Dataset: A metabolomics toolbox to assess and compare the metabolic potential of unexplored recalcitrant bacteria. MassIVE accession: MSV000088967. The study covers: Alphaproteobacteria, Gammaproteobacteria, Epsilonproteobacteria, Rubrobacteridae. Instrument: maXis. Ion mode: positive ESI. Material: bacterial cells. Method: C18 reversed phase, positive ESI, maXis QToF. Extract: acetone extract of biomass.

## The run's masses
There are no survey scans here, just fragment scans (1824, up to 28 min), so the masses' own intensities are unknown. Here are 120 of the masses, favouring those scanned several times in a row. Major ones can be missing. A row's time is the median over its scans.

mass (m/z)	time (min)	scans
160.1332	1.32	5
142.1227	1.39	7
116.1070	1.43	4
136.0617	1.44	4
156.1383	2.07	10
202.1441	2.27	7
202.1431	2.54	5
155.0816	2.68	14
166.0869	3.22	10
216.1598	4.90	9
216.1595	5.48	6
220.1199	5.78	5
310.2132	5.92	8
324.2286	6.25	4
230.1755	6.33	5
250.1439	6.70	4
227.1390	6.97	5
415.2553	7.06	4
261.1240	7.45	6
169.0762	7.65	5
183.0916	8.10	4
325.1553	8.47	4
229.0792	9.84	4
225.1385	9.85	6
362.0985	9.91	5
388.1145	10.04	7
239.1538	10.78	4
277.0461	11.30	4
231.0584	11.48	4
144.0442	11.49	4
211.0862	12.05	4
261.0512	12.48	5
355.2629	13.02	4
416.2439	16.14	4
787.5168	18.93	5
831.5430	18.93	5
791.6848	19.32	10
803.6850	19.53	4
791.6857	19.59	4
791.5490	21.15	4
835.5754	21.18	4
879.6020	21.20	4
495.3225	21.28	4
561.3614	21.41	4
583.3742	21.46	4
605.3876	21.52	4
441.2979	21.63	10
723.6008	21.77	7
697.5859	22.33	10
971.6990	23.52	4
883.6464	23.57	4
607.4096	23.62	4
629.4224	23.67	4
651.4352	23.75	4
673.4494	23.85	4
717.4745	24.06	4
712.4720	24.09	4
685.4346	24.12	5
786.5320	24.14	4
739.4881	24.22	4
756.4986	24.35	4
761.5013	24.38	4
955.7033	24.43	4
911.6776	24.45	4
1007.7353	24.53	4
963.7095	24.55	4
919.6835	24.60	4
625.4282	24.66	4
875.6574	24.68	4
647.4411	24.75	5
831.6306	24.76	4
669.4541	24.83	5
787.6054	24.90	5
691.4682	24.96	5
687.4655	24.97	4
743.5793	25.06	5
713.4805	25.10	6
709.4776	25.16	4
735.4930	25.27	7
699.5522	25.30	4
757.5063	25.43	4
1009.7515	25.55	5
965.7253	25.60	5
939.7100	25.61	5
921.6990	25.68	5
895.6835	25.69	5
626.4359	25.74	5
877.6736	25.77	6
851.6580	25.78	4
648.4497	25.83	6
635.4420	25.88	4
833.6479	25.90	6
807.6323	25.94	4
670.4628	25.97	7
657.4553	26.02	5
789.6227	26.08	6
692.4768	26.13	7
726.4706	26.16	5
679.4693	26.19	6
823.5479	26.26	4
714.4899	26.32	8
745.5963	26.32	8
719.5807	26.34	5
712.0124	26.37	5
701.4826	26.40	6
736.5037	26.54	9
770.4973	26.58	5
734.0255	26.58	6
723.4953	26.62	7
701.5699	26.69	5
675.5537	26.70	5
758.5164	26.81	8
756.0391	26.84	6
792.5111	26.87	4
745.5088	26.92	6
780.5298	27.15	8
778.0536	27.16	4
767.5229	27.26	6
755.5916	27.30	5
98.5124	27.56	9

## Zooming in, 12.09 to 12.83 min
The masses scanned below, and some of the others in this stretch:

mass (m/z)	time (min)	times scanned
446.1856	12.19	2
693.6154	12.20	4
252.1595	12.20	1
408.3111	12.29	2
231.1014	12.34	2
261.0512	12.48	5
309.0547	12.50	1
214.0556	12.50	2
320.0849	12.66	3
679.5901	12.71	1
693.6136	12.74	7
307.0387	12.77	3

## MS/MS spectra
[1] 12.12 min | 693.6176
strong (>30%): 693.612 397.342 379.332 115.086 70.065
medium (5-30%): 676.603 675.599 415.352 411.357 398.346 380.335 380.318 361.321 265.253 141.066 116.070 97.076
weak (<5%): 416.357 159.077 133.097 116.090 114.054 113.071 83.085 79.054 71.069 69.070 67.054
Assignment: Ion C42H81N2O5+, likely [M+H]+ of C42H80N2O5; structure open. Likely class: Carboxylic acids and derivatives.
Assigned peaks: 70.065: C4H8N+; 83.085: C6H11+; 97.076: C5H9N2+; 113.071: C5H9N2O+; 115.086: C5H11N2O+; 116.070: C5H10NO2+; 141.066: C6H9N2O2+; 265.253: C18H33O+; 361.321: C23H41N2O+; 379.332: C23H43N2O2+; 380.318: C23H42NO3+; 397.342: C23H45N2O3+; 411.357: C24H47N2O3+; 415.352: C23H47N2O4+; 675.599: C42H79N2O4+; 693.612: C42H81N2O5+ (precursor)

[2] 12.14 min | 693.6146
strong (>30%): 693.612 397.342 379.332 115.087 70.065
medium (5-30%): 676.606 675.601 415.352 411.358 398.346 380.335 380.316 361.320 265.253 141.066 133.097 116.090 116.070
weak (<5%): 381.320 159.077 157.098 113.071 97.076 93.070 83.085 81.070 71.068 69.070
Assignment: Ion C42H81N2O5+, likely [M+H]+ of C42H80N2O5; structure open.
Assigned peaks: 70.065: C4H8N+; 115.087: C5H11N2O+; 116.070: C5H10NO2+; 133.097: C5H13N2O2+; 141.066: C6H9N2O2+; 159.077: C6H11N2O3+; 265.253: C18H33O+; 361.320: C23H41N2O+; 379.332: C23H43N2O2+; 380.316: C23H42NO3+; 397.342: C23H45N2O3+; 411.358: C24H47N2O3+; 415.352: C23H47N2O4+; 675.601: C42H79N2O4+; 693.612: C42H81N2O5+ (precursor)

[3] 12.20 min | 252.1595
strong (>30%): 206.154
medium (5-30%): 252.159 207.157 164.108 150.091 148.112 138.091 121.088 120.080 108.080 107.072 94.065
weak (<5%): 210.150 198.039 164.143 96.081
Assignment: Ion C14H22NO3+, likely [M+H]+ of C14H21NO3; structure open.
Assigned peaks: 94.065: C6H8N+; 96.081: C6H10N+; 108.080: C7H10N+; 120.080: C8H10N+; 138.091: C8H12NO+; 148.112: C10H14N+; 150.091: C9H12NO+; 164.108: C10H14NO+; 164.143: C11H18N+; 206.154: C13H20NO+; 252.159: C14H22NO3+ (precursor)

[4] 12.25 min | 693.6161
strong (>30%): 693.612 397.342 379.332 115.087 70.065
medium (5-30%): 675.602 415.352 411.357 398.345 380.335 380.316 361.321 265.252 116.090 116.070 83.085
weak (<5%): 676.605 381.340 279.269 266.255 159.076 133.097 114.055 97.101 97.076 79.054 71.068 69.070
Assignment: Ion C42H81N2O5+, likely [M+H]+ of C42H80N2O5; structure open.
Assigned peaks: 69.070: C5H9+; 70.065: C4H8N+; 83.085: C6H11+; 115.087: C5H11N2O+; 116.070: C5H10NO2+; 265.252: C18H33O+; 361.321: C23H41N2O+; 379.332: C23H43N2O2+; 380.316: C23H42NO3+; 397.342: C23H45N2O3+; 411.357: C24H47N2O3+; 415.352: C23H47N2O4+; 675.602: C42H79N2O4+; 693.612: C42H81N2O5+ (precursor)

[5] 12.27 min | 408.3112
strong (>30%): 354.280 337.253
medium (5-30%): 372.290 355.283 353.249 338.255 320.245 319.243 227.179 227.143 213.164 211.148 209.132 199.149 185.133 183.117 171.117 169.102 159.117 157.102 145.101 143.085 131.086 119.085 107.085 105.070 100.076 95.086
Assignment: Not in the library, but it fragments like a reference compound (CC(CCC(=O)OCCN)C1CCC2C3C(O)CC4CC(O)CCC4(C)C3CC(O)C12C) offset by -44.0262 = -C2H4O. Likely C24H41NO4, observed as [M+H]+. The formula is firmer than the structure.
Assigned peaks: 95.086: C7H11+; 100.076: C5H10NO+; 105.070: C8H9+; 107.085: C8H11+; 119.085: C9H11+; 131.086: C10H11+; 143.085: C11H11+; 157.102: C12H13+; 159.117: C12H15+; 171.117: C13H15+; 183.117: C14H15+; 185.133: C14H17+; 199.149: C15H19+; 209.132: C16H17+; 211.148: C16H19+; 213.164: C16H21+; 319.243: C24H31+; 337.253: C24H33O+; 354.280: C24H36NO+; 372.290: C24H38NO2+

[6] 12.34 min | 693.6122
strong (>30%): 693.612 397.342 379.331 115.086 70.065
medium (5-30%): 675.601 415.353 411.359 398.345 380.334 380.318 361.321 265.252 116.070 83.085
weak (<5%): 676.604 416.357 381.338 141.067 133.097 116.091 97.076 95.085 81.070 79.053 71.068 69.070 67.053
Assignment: Ion C42H81N2O5+, likely [M+H]+ of C42H80N2O5; structure open.
Assigned peaks: 69.070: C5H9+; 70.065: C4H8N+; 83.085: C6H11+; 97.076: C5H9N2+; 115.086: C5H11N2O+; 116.070: C5H10NO2+; 133.097: C5H13N2O2+; 141.067: C6H9N2O2+; 265.252: C18H33O+; 361.321: C23H41N2O+; 379.331: C23H43N2O2+; 397.342: C23H45N2O3+; 411.359: C24H47N2O3+; 415.353: C23H47N2O4+; 675.601: C42H79N2O4+; 693.612: C42H81N2O5+ (precursor)

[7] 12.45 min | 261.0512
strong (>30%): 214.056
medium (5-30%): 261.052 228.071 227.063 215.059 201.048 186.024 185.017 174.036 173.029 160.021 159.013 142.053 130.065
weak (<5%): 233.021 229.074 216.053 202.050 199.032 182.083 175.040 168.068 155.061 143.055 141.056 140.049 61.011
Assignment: Best ion formula, uncertain: C13H13N2S2+.
Assigned peaks: 130.065: C9H8N+; 142.053: C9H6N2+•; 160.021: C9H6NS+; 174.036: C10H8NS+; 186.024: C10H6N2S+•; 201.048: C11H9N2S+; 214.056: C12H10N2S+•; 227.063: C13H11N2S+; 228.071: C13H12N2S+•; 233.021: C11H9N2S2+; 261.052: C13H13N2S2+ (precursor)

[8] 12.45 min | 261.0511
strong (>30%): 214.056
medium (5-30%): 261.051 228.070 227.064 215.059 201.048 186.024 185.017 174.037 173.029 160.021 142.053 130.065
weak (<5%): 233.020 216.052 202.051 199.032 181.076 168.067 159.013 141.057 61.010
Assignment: Best ion formula, uncertain: C13H13N2S2+.
Assigned peaks: 130.065: C9H8N+; 142.053: C9H6N2+•; 160.021: C9H6NS+; 174.037: C10H8NS+; 186.024: C10H6N2S+•; 201.048: C11H9N2S+; 214.056: C12H10N2S+•; 227.064: C13H11N2S+; 228.070: C13H12N2S+•; 261.051: C13H13N2S2+ (precursor)

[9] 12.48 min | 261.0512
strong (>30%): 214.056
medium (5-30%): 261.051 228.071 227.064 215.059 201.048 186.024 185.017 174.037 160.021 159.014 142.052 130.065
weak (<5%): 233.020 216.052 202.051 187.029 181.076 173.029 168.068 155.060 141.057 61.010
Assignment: Best ion formula, uncertain: C13H13N2S2+.
Assigned peaks: 130.065: C9H8N+; 142.052: C9H6N2+•; 160.021: C9H6NS+; 174.037: C10H8NS+; 186.024: C10H6N2S+•; 201.048: C11H9N2S+; 214.056: C12H10N2S+•; 227.064: C13H11N2S+; 228.071: C13H12N2S+•; 261.051: C13H13N2S2+ (precursor)

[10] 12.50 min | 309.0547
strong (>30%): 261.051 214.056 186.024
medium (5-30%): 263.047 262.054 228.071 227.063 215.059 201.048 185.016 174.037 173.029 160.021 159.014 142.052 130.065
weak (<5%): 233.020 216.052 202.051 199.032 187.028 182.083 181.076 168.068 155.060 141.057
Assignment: Candidate ion formulas, none certain: C13H13N2O5S+, score 0.50. The first would be C13H12N2O5S as [M+H]+. Under C13H13N2O5S+: fragments: 263.047 C12H11N2O3S+, 261.051 C12H9N2O5+, 201.048 C11H9N2S+, 181.076 C12H9N2+, 174.037 C10H8NS+, 160.021 C9H6NS+, 130.065 C9H8N+. Mass differences fit CH4S to 261.051.

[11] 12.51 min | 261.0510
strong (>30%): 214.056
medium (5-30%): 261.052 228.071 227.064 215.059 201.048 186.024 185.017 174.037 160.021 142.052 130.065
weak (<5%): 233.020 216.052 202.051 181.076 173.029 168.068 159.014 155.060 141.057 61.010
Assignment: Best ion formula, uncertain: C13H13N2S2+.
Assigned peaks: 130.065: C9H8N+; 142.052: C9H6N2+•; 160.021: C9H6NS+; 174.037: C10H8NS+; 186.024: C10H6N2S+•; 201.048: C11H9N2S+; 214.056: C12H10N2S+•; 227.064: C13H11N2S+; 228.071: C13H12N2S+•; 261.052: C13H13N2S2+ (precursor)

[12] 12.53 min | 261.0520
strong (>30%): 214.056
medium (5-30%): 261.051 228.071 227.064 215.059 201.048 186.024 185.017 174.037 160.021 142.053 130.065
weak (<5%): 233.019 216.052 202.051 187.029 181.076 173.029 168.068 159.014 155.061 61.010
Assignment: Best ion formula, uncertain: C13H13N2S2+.
Assigned peaks: 130.065: C9H8N+; 142.053: C9H6N2+•; 160.021: C9H6NS+; 174.037: C10H8NS+; 186.024: C10H6N2S+•; 201.048: C11H9N2S+; 214.056: C12H10N2S+•; 227.064: C13H11N2S+; 228.071: C13H12N2S+•; 261.051: C13H13N2S2+ (precursor)

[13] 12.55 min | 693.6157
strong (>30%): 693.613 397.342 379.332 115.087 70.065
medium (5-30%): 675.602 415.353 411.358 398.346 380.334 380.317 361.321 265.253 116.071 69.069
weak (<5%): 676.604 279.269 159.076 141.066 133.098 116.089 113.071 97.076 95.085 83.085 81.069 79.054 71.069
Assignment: Ion C42H81N2O5+, likely [M+H]+ of C42H80N2O5; structure open.
Assigned peaks: 69.069: C5H9+; 70.065: C4H8N+; 83.085: C6H11+; 97.076: C5H9N2+; 115.087: C5H11N2O+; 116.071: C5H10NO2+; 141.066: C6H9N2O2+; 265.253: C18H33O+; 361.321: C23H41N2O+; 379.332: C23H43N2O2+; 380.317: C23H42NO3+; 397.342: C23H45N2O3+; 411.358: C24H47N2O3+; 415.353: C23H47N2O4+; 675.602: C42H79N2O4+; 693.613: C42H81N2O5+ (precursor)

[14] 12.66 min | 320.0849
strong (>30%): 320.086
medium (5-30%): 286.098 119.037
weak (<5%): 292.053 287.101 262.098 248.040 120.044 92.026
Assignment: Candidate ion formulas, none certain: C18H14N3OS+, score 0.80. The first would be C18H13N3OS as [M+H]+. Under C18H14N3OS+: peaks explained: 292.053 C16H10N3OS+, 286.098 C18H12N3O+, 262.098 C16H12N3O+, 120.044 C7H6NO+. Mass differences fit C2H4 to 292.053, H2S to 286.098.

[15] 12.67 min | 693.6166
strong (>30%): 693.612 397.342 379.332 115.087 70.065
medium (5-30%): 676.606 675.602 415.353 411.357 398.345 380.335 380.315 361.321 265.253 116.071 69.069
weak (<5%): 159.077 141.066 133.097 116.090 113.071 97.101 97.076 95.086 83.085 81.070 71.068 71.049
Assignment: Ion C42H81N2O5+, likely [M+H]+ of C42H80N2O5; structure open.
Assigned peaks: 69.069: C5H9+; 70.065: C4H8N+; 97.101: C7H13+; 113.071: C5H9N2O+; 115.087: C5H11N2O+; 116.071: C5H10NO2+; 265.253: C18H33O+; 361.321: C23H41N2O+; 379.332: C23H43N2O2+; 380.315: C23H42NO3+; 397.342: C23H45N2O3+; 411.357: C24H47N2O3+; 415.353: C23H47N2O4+; 675.602: C42H79N2O4+; 693.612: C42H81N2O5+ (precursor)
Structure candidates for C42H80N2O5 [M+H]+, most likely first: CCCCCCCCCCCCCCCC(CC(=O)NC(CCCN)C(=O)O)OC(=O)CCCCCCCCCC1CC1CCCCCC, p=24%; CCCCCCCCCC=CCCCCCCCC(=O)OC(CCCCCCCCC)CCCCCCCC(=O)NC(CCCN)C(=O)O, p=3%; CCCCCCCCC=CCCCCCCCCC(=O)OC(CCCCCCCCCCCCCCC)CC(=O)NC(CCCN)C(=O)O (in silico), p=3%; something else, p=70%

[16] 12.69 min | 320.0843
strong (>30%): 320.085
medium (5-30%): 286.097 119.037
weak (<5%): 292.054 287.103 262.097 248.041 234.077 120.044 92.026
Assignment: Candidate ion formulas, none certain: C15H15FN3O2S+, score 0.84; C18H14N3OS+, score 0.15. The first would be C15H14FN3O2S as [M+H]+. Under C15H15FN3O2S+: peaks explained: 292.054 C13H11FN3O2S+, 286.097 C15H13FN3O2+, 262.097 C13H13FN3O2+, 120.044 C7H6NO+. Mass differences fit C2H4 to 292.054, H2S to 286.097.

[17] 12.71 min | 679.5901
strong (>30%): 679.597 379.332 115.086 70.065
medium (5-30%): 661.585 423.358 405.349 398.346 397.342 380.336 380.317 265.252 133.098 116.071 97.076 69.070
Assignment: Candidate ion formulas, none certain: C41H80N2O3P+, score 0.15. Low-mass fragments fit 116.071 C5H10NO2+, 115.086 C5H11N2O+, 97.076 C5H9N2+, 70.065 C4H8N+, 69.070 C5H9+. Possible markers: 70.065 (proline immonium).

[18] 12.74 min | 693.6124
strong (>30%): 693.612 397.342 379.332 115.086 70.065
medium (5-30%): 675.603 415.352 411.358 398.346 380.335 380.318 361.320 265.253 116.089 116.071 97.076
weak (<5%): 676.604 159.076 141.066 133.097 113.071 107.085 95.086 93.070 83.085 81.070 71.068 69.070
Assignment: Ion C42H81N2O5+, likely [M+H]+ of C42H80N2O5; structure open.
Assigned peaks: 69.070: C5H9+; 70.065: C4H8N+; 95.086: C7H11+; 97.076: C5H9N2+; 115.086: C5H11N2O+; 116.071: C5H10NO2+; 141.066: C6H9N2O2+; 159.076: C6H11N2O3+; 265.253: C18H33O+; 361.320: C23H41N2O+; 379.332: C23H43N2O2+; 380.318: C23H42NO3+; 397.342: C23H45N2O3+; 411.358: C24H47N2O3+; 415.352: C23H47N2O4+; 675.603: C42H79N2O4+; 693.612: C42H81N2O5+ (precursor)

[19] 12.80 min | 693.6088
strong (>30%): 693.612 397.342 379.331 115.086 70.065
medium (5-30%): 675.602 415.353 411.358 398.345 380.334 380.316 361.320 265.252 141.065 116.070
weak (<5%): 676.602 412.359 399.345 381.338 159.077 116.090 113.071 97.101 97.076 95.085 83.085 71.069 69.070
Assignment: Ion C42H81N2O5+, likely [M+H]+ of C42H80N2O5; structure open. This scan alone may not settle the call.
Assigned peaks: 69.070: C5H9+; 70.065: C4H8N+; 83.085: C6H11+; 97.076: C5H9N2+; 97.101: C7H13+; 115.086: C5H11N2O+; 116.070: C5H10NO2+; 141.065: C6H9N2O2+; 159.077: C6H11N2O3+; 265.252: C18H33O+; 361.320: C23H41N2O+; 379.331: C23H43N2O2+; 380.316: C23H42NO3+; 397.342: C23H45N2O3+; 411.358: C24H47N2O3+; 415.353: C23H47N2O4+; 675.602: C42H79N2O4+; 693.612: C42H81N2O5+ (precursor)

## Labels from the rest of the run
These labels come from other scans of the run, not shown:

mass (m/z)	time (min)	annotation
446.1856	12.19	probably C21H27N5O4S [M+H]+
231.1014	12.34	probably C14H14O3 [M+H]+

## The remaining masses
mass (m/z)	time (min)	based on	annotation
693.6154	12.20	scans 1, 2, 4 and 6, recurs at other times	probably C42H80N2O5 [M+H]+ (perhaps background, or a peak's tail)
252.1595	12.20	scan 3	probably C14H21NO3 [M+H]+
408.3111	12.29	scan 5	probably C24H41NO4 [M+H]+
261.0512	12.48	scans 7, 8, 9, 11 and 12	tentatively C13H13N2S2+
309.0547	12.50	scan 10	unknown
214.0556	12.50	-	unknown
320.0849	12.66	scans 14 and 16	unknown
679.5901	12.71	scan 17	unknown
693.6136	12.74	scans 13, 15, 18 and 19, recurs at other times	probably C42H80N2O5 [M+H]+ (perhaps background, or a peak's tail)
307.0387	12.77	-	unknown